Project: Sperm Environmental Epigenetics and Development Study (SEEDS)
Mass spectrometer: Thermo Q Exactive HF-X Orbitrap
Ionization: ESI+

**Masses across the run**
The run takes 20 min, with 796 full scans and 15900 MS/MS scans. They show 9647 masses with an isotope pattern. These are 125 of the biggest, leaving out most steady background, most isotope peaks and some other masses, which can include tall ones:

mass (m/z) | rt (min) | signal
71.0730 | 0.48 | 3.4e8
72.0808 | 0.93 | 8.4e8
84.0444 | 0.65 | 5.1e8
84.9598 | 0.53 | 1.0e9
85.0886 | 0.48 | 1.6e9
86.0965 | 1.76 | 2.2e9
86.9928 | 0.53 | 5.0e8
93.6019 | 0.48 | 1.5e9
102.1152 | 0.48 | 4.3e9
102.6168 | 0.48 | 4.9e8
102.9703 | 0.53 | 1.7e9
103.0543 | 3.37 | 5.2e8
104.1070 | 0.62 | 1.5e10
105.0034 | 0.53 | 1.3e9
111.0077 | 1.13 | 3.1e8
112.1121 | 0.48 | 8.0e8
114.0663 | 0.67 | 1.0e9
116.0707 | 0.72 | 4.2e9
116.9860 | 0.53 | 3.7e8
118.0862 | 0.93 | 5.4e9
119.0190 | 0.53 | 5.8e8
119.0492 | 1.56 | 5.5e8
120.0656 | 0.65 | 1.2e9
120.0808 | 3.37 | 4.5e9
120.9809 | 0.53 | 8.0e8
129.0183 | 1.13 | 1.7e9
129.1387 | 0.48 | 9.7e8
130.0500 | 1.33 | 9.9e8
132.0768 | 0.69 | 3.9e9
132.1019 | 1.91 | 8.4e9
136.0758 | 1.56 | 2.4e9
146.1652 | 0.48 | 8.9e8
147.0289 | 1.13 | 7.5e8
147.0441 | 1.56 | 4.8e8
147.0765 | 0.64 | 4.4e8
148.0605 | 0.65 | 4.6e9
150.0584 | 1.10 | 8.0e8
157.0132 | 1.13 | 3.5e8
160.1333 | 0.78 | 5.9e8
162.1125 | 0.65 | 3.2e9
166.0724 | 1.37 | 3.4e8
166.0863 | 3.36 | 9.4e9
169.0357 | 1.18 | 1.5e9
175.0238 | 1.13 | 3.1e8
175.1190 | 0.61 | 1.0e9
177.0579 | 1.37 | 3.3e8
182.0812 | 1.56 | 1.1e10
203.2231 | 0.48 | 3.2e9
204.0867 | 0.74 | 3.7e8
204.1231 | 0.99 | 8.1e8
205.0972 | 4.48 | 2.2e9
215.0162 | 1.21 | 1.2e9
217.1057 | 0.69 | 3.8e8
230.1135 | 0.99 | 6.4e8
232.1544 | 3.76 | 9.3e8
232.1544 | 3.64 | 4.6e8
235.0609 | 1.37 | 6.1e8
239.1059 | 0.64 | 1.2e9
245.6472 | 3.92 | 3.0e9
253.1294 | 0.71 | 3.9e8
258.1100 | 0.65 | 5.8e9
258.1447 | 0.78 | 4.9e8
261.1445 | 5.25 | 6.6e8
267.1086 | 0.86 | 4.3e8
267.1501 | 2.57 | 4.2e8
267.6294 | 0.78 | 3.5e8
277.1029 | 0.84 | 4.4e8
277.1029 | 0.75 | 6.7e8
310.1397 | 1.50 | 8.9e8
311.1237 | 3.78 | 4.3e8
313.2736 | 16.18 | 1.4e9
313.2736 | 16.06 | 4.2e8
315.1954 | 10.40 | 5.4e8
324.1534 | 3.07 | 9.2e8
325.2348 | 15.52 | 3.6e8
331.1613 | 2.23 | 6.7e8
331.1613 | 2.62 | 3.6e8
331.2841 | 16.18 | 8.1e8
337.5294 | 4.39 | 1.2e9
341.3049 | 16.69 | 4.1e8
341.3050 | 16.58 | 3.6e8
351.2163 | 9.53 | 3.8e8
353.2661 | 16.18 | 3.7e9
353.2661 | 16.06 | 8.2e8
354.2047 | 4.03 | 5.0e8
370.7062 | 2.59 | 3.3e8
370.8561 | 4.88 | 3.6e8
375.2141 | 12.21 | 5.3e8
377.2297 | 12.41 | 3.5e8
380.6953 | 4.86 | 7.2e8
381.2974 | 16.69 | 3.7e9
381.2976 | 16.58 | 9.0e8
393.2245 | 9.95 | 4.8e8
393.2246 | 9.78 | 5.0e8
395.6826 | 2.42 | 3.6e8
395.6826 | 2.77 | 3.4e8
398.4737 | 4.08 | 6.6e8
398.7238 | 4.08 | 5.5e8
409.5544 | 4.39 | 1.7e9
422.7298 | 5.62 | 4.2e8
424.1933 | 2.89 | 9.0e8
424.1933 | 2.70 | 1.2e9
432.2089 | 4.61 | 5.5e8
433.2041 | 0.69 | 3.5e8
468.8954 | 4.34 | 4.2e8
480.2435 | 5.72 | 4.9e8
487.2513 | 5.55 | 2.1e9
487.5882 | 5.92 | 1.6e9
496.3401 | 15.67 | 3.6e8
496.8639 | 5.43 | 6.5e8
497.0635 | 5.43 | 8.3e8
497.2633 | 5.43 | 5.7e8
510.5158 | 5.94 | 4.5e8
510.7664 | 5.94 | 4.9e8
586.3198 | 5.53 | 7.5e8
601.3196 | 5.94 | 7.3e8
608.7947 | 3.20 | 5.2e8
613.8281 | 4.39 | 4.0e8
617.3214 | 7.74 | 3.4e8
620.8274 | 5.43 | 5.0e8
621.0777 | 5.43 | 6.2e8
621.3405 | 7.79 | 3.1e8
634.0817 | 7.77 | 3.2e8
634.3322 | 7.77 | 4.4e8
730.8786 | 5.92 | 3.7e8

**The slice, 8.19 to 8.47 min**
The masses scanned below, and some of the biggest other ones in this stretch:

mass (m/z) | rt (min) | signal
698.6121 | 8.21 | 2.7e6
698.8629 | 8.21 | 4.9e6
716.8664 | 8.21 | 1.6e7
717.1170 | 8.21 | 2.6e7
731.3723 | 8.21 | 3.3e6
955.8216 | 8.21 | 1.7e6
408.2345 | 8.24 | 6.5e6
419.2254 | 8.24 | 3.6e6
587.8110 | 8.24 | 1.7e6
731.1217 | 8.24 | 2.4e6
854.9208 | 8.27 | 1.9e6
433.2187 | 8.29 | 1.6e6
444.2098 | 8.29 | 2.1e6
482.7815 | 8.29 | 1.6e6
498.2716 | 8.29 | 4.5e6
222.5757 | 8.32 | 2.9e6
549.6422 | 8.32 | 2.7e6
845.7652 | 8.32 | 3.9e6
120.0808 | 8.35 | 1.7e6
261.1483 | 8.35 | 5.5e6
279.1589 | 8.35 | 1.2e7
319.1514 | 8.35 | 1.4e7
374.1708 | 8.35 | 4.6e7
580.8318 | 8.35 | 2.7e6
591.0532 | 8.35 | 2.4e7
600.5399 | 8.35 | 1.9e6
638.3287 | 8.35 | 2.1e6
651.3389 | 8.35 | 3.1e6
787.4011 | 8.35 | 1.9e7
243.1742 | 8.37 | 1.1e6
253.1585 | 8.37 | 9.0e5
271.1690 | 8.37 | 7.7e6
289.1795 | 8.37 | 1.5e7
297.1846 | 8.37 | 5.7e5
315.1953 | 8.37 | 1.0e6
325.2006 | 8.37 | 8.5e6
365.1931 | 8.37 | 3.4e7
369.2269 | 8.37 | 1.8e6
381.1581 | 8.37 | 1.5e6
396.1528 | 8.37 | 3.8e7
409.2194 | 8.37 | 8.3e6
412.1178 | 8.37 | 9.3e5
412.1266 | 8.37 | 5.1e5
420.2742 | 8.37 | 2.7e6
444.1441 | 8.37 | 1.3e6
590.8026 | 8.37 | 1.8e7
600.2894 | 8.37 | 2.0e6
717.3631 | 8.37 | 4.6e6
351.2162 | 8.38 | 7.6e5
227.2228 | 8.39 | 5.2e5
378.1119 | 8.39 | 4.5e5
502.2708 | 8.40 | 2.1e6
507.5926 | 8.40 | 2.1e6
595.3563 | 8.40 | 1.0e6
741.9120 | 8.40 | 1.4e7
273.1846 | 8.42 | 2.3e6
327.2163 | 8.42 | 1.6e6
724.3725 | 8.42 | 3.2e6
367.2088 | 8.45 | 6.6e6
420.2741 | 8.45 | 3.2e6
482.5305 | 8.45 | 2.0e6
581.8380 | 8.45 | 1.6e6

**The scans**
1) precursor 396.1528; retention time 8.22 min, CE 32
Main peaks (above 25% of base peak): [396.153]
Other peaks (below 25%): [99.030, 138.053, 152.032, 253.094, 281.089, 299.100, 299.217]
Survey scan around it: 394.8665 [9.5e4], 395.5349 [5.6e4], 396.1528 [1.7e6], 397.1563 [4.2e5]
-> Ion C19H23N3NaO5+, likely [M+Na]+ of C19H23N3O5; structure open. Estimated probability 0.98.
Assigned peaks:
- m/z 396.153 C19H23N3NaO5+ precursor
- m/z 299.100 C14H16N2NaO4+ (C5H7NO lost)
- m/z 281.089 C14H14N2NaO3+
- m/z 253.094 C13H14N2NaO2+
- m/z 138.053 C5H9NNaO2+
Candidates for C19H23N3O5 [M+Na]+, with the chance of each:
- 0.48 O=C1CCC(C(=O)NC(Cc2ccccc2)C(=O)N2CCCC2C(=O)O)N1
- 0.05 CC(C)CC(C(=O)N1CCCC1C(=O)O)n1c(O)nc2ccccc2c1=O
- 0.47 something else

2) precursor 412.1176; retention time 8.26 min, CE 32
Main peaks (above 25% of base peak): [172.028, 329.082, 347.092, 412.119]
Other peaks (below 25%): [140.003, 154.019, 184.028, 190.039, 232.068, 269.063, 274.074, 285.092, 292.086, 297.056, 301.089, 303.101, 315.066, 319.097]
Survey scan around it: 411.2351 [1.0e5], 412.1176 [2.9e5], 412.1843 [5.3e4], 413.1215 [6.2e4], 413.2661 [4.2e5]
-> Likely metal adduct ion. Estimated probability 0.52.

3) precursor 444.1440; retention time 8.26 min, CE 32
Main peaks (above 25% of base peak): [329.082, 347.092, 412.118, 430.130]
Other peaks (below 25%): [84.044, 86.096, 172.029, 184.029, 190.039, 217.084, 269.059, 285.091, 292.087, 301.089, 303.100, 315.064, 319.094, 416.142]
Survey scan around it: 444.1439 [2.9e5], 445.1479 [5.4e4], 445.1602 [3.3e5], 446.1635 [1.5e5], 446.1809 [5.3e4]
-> Mass differences fit CH4O to 412.118. Low-mass fragments fit 86.096 C5H12N+, 84.044 C4H6NO+. No formula scored well. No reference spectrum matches.

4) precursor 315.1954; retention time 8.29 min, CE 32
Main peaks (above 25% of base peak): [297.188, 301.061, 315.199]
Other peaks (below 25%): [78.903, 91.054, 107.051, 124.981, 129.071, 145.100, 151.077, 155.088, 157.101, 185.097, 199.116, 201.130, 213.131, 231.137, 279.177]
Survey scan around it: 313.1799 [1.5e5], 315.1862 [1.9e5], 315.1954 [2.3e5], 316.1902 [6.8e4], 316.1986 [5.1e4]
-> Low-mass fragments fit 157.101 C12H13+, 91.054 C7H7+. No formula scored well. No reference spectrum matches.

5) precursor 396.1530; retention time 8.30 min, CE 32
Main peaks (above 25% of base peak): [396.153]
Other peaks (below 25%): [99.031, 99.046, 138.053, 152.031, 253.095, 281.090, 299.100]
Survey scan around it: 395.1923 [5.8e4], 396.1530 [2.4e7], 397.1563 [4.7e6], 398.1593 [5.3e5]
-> Ion C19H23N3NaO5+, likely [M+Na]+ of C19H23N3O5; structure open. Estimated probability 0.98.
Assigned peaks:
- m/z 396.153 C19H23N3NaO5+ precursor
- m/z 299.100 C14H16N2NaO4+ (C5H7NO lost)
- m/z 281.090 C14H14N2NaO3+
- m/z 253.095 C13H14N2NaO2+
- m/z 138.053 C5H9NNaO2+
Candidates for C19H23N3O5 [M+Na]+, with the chance of each:
- 0.48 O=C1CCC(C(=O)NC(Cc2ccccc2)C(=O)N2CCCC2C(=O)O)N1
- 0.05 CC(C)CC(C(=O)N1CCCC1C(=O)O)n1c(O)nc2ccccc2c1=O
- 0.47 something else

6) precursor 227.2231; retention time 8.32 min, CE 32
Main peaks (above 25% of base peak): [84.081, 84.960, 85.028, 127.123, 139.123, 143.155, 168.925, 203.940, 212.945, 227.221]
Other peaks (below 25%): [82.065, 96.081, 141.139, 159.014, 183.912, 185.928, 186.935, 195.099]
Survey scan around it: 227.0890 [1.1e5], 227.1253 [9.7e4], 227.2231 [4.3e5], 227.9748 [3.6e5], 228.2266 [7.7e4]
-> Low-mass fragments fit 143.155 C8H19N2+, 141.139 C8H17N2+, 139.123 C8H15N2+, 127.123 C7H15N2+, 96.081 C6H10N+, 84.081 C5H10N+, 82.065 C5H8N+. No formula scored well. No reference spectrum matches.

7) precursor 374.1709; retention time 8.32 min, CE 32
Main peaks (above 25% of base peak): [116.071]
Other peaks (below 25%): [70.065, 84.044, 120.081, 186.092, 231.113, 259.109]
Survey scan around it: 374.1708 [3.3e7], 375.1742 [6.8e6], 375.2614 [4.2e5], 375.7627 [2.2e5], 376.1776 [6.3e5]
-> Elutes with scan 1, and together they fit one molecule, C19H23N3O5, as [M+Na]+ there and [M+H]+ here. Tentatively O=C1CCC(C(=O)NC(Cc2ccccc2)C(=O)N2CCCC2C(=O)O)N1 or a related isomer (C19H23N3O5, [M+H]+). Estimated probability 0.62.
Assigned peaks:
- m/z 231.113 C13H15N2O2+
- m/z 120.081 C8H10N+
- m/z 116.071 C5H10NO2+
- m/z 84.044 C4H6NO+
- m/z 70.065 C4H8N+

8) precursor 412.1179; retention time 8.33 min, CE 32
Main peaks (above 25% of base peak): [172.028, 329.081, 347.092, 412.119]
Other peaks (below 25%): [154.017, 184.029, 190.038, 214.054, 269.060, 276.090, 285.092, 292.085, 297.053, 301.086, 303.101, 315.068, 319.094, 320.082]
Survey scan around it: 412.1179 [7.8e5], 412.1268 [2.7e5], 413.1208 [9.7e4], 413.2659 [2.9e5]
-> Likely metal adduct ion. Estimated probability 0.52.

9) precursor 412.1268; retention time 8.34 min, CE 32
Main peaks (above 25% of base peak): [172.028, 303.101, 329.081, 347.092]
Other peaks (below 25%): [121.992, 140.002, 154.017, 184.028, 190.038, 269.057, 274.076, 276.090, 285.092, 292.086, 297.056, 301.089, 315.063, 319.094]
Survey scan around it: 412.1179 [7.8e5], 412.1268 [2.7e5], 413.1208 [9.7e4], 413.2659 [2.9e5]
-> Comes out with scan 7, and the two masses fit one molecule, C19H23N3O5, as [M+H]+ there and [M+K]+ here. From this scan alone: Candidate ion formulas, none certain: C18H23ClN3O6+ 0.31. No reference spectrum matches. The spectrum may be mixed.

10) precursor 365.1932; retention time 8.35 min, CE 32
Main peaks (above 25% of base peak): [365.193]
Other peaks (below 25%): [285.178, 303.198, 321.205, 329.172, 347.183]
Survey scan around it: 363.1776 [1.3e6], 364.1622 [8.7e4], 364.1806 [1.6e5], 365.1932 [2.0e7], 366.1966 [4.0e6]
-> Ion C18H30NaO6+, likely [M+Na]+ of C18H30O6; structure open. Estimated probability 0.96.
Assigned peaks:
- m/z 365.193 C18H30NaO6+ precursor
- m/z 347.183 C18H28NaO5+ (H2O lost)
Candidates for C18H30O6 [M+Na]+, with the chance of each:
- 0.11 2,3-Dinor-6-keto-prostaglandin F1 a, CCCCCC(O)C=CC1C(O)CC(O)C1CC(=O)CCC(=O)O
- 0.89 something else

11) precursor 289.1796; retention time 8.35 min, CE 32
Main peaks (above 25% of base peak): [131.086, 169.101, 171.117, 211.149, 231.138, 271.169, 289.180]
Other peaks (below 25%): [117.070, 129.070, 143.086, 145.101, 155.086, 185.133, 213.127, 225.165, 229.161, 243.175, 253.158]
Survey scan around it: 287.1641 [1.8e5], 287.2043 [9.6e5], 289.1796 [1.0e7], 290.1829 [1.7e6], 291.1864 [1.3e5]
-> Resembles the [M+H]+ spectrum of Ecklonialactone A (CCC1OC(=O)CCCCC=CCC=CC2C1CC1OC12, m/z 291.1955); the precursor differs by -H2. Formula C18H24O3, [M+H]+. The scaffold is a hypothesis.
Assigned peaks:
- m/z 289.180 C18H25O3+ precursor
- m/z 271.169 C18H23O2+ (H2O lost)
- m/z 253.158 C18H21O+ (2 H2O lost)
- m/z 231.138 C15H19O2+ (C3H6O lost)
- m/z 213.127 C15H17O+ (C3H8O2 lost)
- m/z 211.149 C16H19+ (C2H6O3 lost)
- m/z 171.117 C13H15+
- m/z 169.101 C13H13+
- m/z 155.086 C12H11+
- m/z 145.101 C11H13+
- m/z 143.086 C11H11+
- m/z 131.086 C10H11+
- m/z 129.070 C10H9+
- m/z 117.070 C9H9+

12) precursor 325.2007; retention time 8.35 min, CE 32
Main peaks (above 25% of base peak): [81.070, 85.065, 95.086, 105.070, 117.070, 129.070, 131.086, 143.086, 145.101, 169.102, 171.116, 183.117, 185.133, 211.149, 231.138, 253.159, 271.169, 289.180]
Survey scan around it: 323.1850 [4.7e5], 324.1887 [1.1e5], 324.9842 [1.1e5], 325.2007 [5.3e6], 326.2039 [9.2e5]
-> Composition C18H29O5+; not identified further. Estimated probability 0.99.
Assigned peaks:
- m/z 289.180 C18H25O3+ (2 H2O lost)
- m/z 271.169 C18H23O2+ (3 H2O lost)
- m/z 253.159 C18H21O+
- m/z 231.138 C15H19O2+
- m/z 211.149 C16H19+
- m/z 171.116 C13H15+
- m/z 169.102 C13H13+
- m/z 145.101 C11H13+
- m/z 143.086 C11H11+
- m/z 131.086 C10H11+
- m/z 129.070 C10H9+
- m/z 117.070 C9H9+
- m/z 105.070 C8H9+
- m/z 95.086 C7H11+
- m/z 85.065 C5H9O+
- m/z 81.070 C6H9+

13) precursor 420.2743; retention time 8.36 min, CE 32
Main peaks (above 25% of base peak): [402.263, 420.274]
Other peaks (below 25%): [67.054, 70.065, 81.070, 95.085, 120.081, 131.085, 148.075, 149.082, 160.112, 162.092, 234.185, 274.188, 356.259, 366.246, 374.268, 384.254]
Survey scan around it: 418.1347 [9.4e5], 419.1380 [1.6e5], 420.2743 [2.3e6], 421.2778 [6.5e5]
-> Ion C24H38NO5+, likely [M+H]+ of C24H37NO5; structure open. Estimated probability 0.86.
Assigned peaks:
- m/z 420.274 C24H38NO5+ precursor
- m/z 402.263 C24H36NO4+ (H2O lost)
- m/z 384.254 C24H34NO3+ (2 H2O lost)
- m/z 374.268 C23H36NO3+ (CH2O2 lost)
- m/z 356.259 C23H34NO2+ (CH2O2 + H2O lost)
- m/z 234.185 C15H24NO+
- m/z 162.092 C10H12NO+
- m/z 120.081 C8H10N+
- m/z 81.070 C6H9+
- m/z 70.065 C4H8N+
Candidates for C24H37NO5 [M+H]+, with the chance of each:
- 0.15 Aspochalasin E, CC1=CC2C=C(C)C(C)C3C(CC(C)C)NC(=O)C23C(=O)CC(O)C(O)C(O)CC1
- 0.85 something else

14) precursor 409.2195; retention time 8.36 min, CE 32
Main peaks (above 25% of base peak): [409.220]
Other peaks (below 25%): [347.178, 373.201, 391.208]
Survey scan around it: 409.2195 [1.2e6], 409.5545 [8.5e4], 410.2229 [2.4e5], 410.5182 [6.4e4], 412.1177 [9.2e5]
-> Ion C20H34NaO7+, likely [M+Na]+ of C20H34O7; structure open. Estimated probability 0.96.
Assigned peaks:
- m/z 409.220 C20H34NaO7+ precursor
- m/z 391.208 C20H32NaO6+ (H2O lost)
Candidates for C20H34O7 [M+Na]+, with the chance of each:
- 0.12 Rhodojaponin VI, CC1(O)CC23CC(O)C4(O)C(C(O)C(O)C4(C)C)C(C)(O)C2CCC1C3O
- 0.11 CC(O)CCCC(O)C=CC1C(O)CC(O)C1CC(=O)CCCCC(=O)O
- 0.05 Kalmitoxin I, CC1(O)CC23C(O)C1CCC2C(C)(O)C1CC(O)C(C)(C)C1(O)C(O)C3O
- 0.72 something else

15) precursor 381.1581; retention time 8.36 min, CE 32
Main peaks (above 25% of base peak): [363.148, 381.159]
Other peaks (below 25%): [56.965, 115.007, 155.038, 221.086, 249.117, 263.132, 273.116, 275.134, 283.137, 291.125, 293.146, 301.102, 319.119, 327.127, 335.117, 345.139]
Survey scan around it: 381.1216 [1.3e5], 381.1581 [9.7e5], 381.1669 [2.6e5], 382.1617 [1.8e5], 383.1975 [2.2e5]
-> Mass differences fit H2O to 363.148. No formula scored well. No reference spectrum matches.

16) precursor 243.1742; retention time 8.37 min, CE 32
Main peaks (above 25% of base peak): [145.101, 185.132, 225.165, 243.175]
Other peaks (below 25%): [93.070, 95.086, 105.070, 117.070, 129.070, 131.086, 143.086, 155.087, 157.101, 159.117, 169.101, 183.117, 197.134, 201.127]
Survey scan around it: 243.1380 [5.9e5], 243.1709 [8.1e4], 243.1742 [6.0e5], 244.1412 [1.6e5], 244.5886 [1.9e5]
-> Composition C17H23O+; not identified further. Estimated probability 1.00.
Assigned peaks:
- m/z 243.175 C17H23O+ precursor
- m/z 225.165 C17H21+ (H2O lost)
- m/z 201.127 C14H17O+ (C3H6 lost)
- m/z 185.132 C14H17+ (C3H6O lost)
- m/z 183.117 C14H15+ (C3H8O lost)
- m/z 169.101 C13H13+ (C4H10O lost)
- m/z 159.117 C12H15+ (C5H8O lost)
- m/z 157.101 C12H13+ (C5H10O lost)
- m/z 155.087 C12H11+ (C5H12O lost)
- m/z 145.101 C11H13+ (C6H10O lost)
- m/z 143.086 C11H11+
- m/z 131.086 C10H11+
- m/z 129.070 C10H9+
- m/z 117.070 C9H9+
- m/z 105.070 C8H9+
- m/z 95.086 C7H11+
- m/z 93.070 C7H9+

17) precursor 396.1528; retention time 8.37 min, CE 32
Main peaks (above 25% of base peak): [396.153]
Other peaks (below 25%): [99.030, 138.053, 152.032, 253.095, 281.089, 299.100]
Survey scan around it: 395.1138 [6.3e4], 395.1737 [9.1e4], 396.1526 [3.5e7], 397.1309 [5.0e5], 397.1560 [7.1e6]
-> Comes out with scan 7, and the two masses fit one molecule, C19H23N3O5, as [M+H]+ there and [M+Na]+ here. That would make the ion C19H23N3NaO5+.
Assigned peaks:
- m/z 396.153 C19H23N3NaO5+ precursor
- m/z 299.100 C14H16N2NaO4+ (C5H7NO lost)
- m/z 281.089 C14H14N2NaO3+
- m/z 253.095 C13H14N2NaO2+
- m/z 138.053 C5H9NNaO2+
Candidates for C19H23N3O5 [M+Na]+, with the chance of each:
- 0.48 O=C1CCC(C(=O)NC(Cc2ccccc2)C(=O)N2CCCC2C(=O)O)N1
- 0.05 CC(C)CC(C(=O)N1CCCC1C(=O)O)n1c(O)nc2ccccc2c1=O
- 0.47 something else

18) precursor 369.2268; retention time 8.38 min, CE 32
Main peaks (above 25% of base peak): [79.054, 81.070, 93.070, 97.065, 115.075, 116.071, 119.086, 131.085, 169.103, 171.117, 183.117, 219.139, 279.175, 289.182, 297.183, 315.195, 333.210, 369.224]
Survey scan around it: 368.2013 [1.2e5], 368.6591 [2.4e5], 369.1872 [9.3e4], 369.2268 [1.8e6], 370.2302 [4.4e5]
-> Mass differences fit 3 H2O to 315.195. Low-mass fragments fit 131.085 C10H11+, 119.086 C9H11+, 116.071 C5H10NO2+, 97.065 C6H9O+, 93.070 C7H9+, 81.070 C6H9+, 79.054 C6H7+. No formula scored well. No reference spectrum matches.

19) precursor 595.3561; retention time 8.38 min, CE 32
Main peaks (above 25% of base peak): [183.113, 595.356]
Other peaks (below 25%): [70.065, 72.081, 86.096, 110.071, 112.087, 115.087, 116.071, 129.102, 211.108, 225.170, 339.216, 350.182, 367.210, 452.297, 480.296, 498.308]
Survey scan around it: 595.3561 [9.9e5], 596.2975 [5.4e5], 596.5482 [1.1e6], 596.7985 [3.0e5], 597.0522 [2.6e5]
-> Low-mass fragments fit 129.102 C6H13N2O+, 116.071 C5H10NO2+, 115.087 C5H11N2O+, 112.087 C5H10N3+, 110.071 C5H8N3+, 86.096 C5H12N+, 72.081 C4H10N+, 70.065 C4H8N+. No formula scored well. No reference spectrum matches.

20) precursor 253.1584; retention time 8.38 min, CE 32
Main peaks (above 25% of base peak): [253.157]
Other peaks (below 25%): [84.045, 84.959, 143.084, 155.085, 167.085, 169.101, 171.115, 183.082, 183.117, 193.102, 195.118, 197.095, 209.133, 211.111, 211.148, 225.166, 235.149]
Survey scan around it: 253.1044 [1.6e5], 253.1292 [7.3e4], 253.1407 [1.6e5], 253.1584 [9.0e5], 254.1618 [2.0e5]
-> Comes out with scan 11, and together they fit one molecule, C18H24O3, as [M+H]+ there and [M+H-2H2O]+ here. Going by this scan only: Mass differences fit C2H2O to 211.148, C3H6 to 211.111, C4H8 to 197.095. No formula scored well. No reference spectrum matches.

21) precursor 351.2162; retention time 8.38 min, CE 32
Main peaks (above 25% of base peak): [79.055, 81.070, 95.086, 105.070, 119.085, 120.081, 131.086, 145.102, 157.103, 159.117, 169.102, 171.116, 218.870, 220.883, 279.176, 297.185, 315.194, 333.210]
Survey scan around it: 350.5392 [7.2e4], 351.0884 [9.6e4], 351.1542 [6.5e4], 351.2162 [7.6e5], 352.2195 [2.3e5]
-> Mass differences fit 3 H2O to 297.185. Low-mass fragments fit 169.102 C13H13+, 159.117 C12H15+, 120.081 C8H10N+, 119.085 C9H11+, 105.070 C8H9+, 95.086 C7H11+, 81.070 C6H9+, 79.055 C6H7+. No formula scored well. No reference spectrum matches.

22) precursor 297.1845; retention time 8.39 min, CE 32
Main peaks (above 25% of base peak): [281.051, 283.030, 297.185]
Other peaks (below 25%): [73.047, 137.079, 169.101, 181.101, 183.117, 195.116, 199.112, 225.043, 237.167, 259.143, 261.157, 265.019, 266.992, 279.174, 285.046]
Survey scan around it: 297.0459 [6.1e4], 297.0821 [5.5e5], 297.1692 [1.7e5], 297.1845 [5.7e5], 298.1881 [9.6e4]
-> Ion formula probably C20H25O2+. The spectrum may be mixed.

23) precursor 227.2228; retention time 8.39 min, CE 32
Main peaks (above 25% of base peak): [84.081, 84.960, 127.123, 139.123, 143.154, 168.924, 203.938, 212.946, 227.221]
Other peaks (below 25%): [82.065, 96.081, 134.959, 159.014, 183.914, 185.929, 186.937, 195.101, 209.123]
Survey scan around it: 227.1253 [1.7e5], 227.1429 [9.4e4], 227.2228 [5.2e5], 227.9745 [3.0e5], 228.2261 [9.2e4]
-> Low-mass fragments fit 143.154 C8H19N2+, 139.123 C8H15N2+, 127.123 C7H15N2+, 96.081 C6H10N+, 84.081 C5H10N+, 82.065 C5H8N+. Candidate ion formulas, none certain: C12H27N4+ 0.11. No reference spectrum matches.

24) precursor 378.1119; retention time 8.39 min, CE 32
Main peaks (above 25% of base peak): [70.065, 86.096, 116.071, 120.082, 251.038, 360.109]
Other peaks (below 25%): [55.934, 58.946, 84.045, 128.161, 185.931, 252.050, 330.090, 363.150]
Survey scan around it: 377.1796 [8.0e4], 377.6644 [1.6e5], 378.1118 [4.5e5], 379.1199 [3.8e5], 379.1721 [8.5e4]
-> Likely iron adduct ion: FeC17H23N4ONa+. A better scan would help confirm this. Estimated probability 0.79.

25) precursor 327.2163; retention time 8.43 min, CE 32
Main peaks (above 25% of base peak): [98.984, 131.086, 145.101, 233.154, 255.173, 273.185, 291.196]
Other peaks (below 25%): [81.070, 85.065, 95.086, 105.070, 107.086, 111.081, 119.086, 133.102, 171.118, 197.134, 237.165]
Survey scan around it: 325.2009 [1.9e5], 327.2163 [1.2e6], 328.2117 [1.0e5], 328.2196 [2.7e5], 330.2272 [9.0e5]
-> Ion C18H31O5+, likely [M+H]+ of C18H30O5; structure open. Estimated probability 0.92.
Assigned peaks:
- m/z 291.196 C18H27O3+ (2 H2O lost)
- m/z 273.185 C18H25O2+ (3 H2O lost)
- m/z 233.154 C15H21O2+
- m/z 171.118 C13H15+
- m/z 145.101 C11H13+
- m/z 133.102 C10H13+
- m/z 131.086 C10H11+
- m/z 119.086 C9H11+
- m/z 111.081 C7H11O+
- m/z 107.086 C8H11+
- m/z 105.070 C8H9+
- m/z 95.086 C7H11+
- m/z 85.065 C5H9O+
- m/z 81.070 C6H9+

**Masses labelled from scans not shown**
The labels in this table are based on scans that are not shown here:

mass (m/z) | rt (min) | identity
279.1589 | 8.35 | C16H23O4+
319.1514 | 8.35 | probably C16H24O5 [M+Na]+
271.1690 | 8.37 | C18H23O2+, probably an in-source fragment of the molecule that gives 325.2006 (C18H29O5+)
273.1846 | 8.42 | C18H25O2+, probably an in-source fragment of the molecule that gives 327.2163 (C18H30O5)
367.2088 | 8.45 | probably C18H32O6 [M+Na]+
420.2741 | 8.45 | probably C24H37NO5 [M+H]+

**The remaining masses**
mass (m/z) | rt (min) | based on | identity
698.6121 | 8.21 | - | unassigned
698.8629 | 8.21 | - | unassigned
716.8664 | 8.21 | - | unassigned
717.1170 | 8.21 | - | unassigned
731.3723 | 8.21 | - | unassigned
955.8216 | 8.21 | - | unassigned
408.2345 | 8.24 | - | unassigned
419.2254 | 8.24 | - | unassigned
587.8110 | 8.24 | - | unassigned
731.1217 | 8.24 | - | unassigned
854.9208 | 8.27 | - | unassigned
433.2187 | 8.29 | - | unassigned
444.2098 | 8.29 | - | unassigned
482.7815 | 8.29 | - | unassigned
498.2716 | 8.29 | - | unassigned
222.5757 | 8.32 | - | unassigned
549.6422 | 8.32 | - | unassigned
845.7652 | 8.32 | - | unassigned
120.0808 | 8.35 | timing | probably an in-source fragment of the molecule that gives 374.1708 (C19H23N3O5)
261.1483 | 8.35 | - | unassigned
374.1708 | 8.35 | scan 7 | tentatively O=C1CCC(C(=O)NC(Cc2ccccc2)C(=O)N2CCCC2C(=O)O)N1 or an isomer, C19H23N3O5 [M+H]+
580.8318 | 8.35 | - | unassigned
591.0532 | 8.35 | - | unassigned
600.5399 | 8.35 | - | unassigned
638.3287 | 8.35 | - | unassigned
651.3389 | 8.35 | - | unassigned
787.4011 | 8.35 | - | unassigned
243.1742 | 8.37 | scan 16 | C17H23O+
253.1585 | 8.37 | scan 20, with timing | probably an in-source fragment of the molecule that gives 325.2006 (C18H29O5+)
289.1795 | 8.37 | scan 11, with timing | C18H25O3+, probably an in-source fragment of the molecule that gives 325.2006 (C18H29O5+)
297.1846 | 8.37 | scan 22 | tentatively C20H25O2+ (the spectrum may be mixed)
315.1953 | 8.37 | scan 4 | unassigned
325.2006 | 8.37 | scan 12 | C18H29O5+
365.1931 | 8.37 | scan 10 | probably C18H30O6 [M+Na]+
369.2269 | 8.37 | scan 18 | unassigned
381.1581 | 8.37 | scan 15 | unassigned
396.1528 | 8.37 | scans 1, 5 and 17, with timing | probably [M+Na]+ of the molecule that gives 374.1708 (C19H23N3O5)
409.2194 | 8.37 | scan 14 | probably C20H34O7 [M+Na]+
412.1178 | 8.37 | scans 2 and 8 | probably a metal adduct ion
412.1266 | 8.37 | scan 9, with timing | probably [M+K]+ of the molecule that gives 374.1708 (C19H23N3O5)
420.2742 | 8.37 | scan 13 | probably C24H37NO5 [M+H]+
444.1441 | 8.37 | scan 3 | unassigned
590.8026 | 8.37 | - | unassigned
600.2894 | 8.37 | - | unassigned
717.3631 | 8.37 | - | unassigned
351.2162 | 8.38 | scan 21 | unassigned
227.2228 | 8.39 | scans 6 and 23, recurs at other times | unassigned (perhaps background, or a peak's tail)
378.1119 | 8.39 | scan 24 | probably an iron adduct ion
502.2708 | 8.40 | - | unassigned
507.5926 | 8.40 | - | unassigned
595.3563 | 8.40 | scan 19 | unassigned
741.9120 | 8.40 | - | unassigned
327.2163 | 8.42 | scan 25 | probably C18H30O5 [M+H]+
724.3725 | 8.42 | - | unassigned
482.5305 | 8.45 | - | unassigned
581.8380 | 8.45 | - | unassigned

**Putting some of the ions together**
- At 8.35 min, 4 masses probably come from one molecule, tentatively O=C1CCC(C(=O)NC(Cc2ccccc2)C(=O)N2CCCC2C(=O)O)N1 or an isomer (C19H23N3O5): 374.1708 [M+H]+, 396.1528 [M+Na]+, 412.1266 [M+K]+ and 120.0808 fragment.
- At 8.42 min, 2 masses probably come from one molecule, C18H30O5: 327.2163 [M+H]+ and 273.1846 fragment.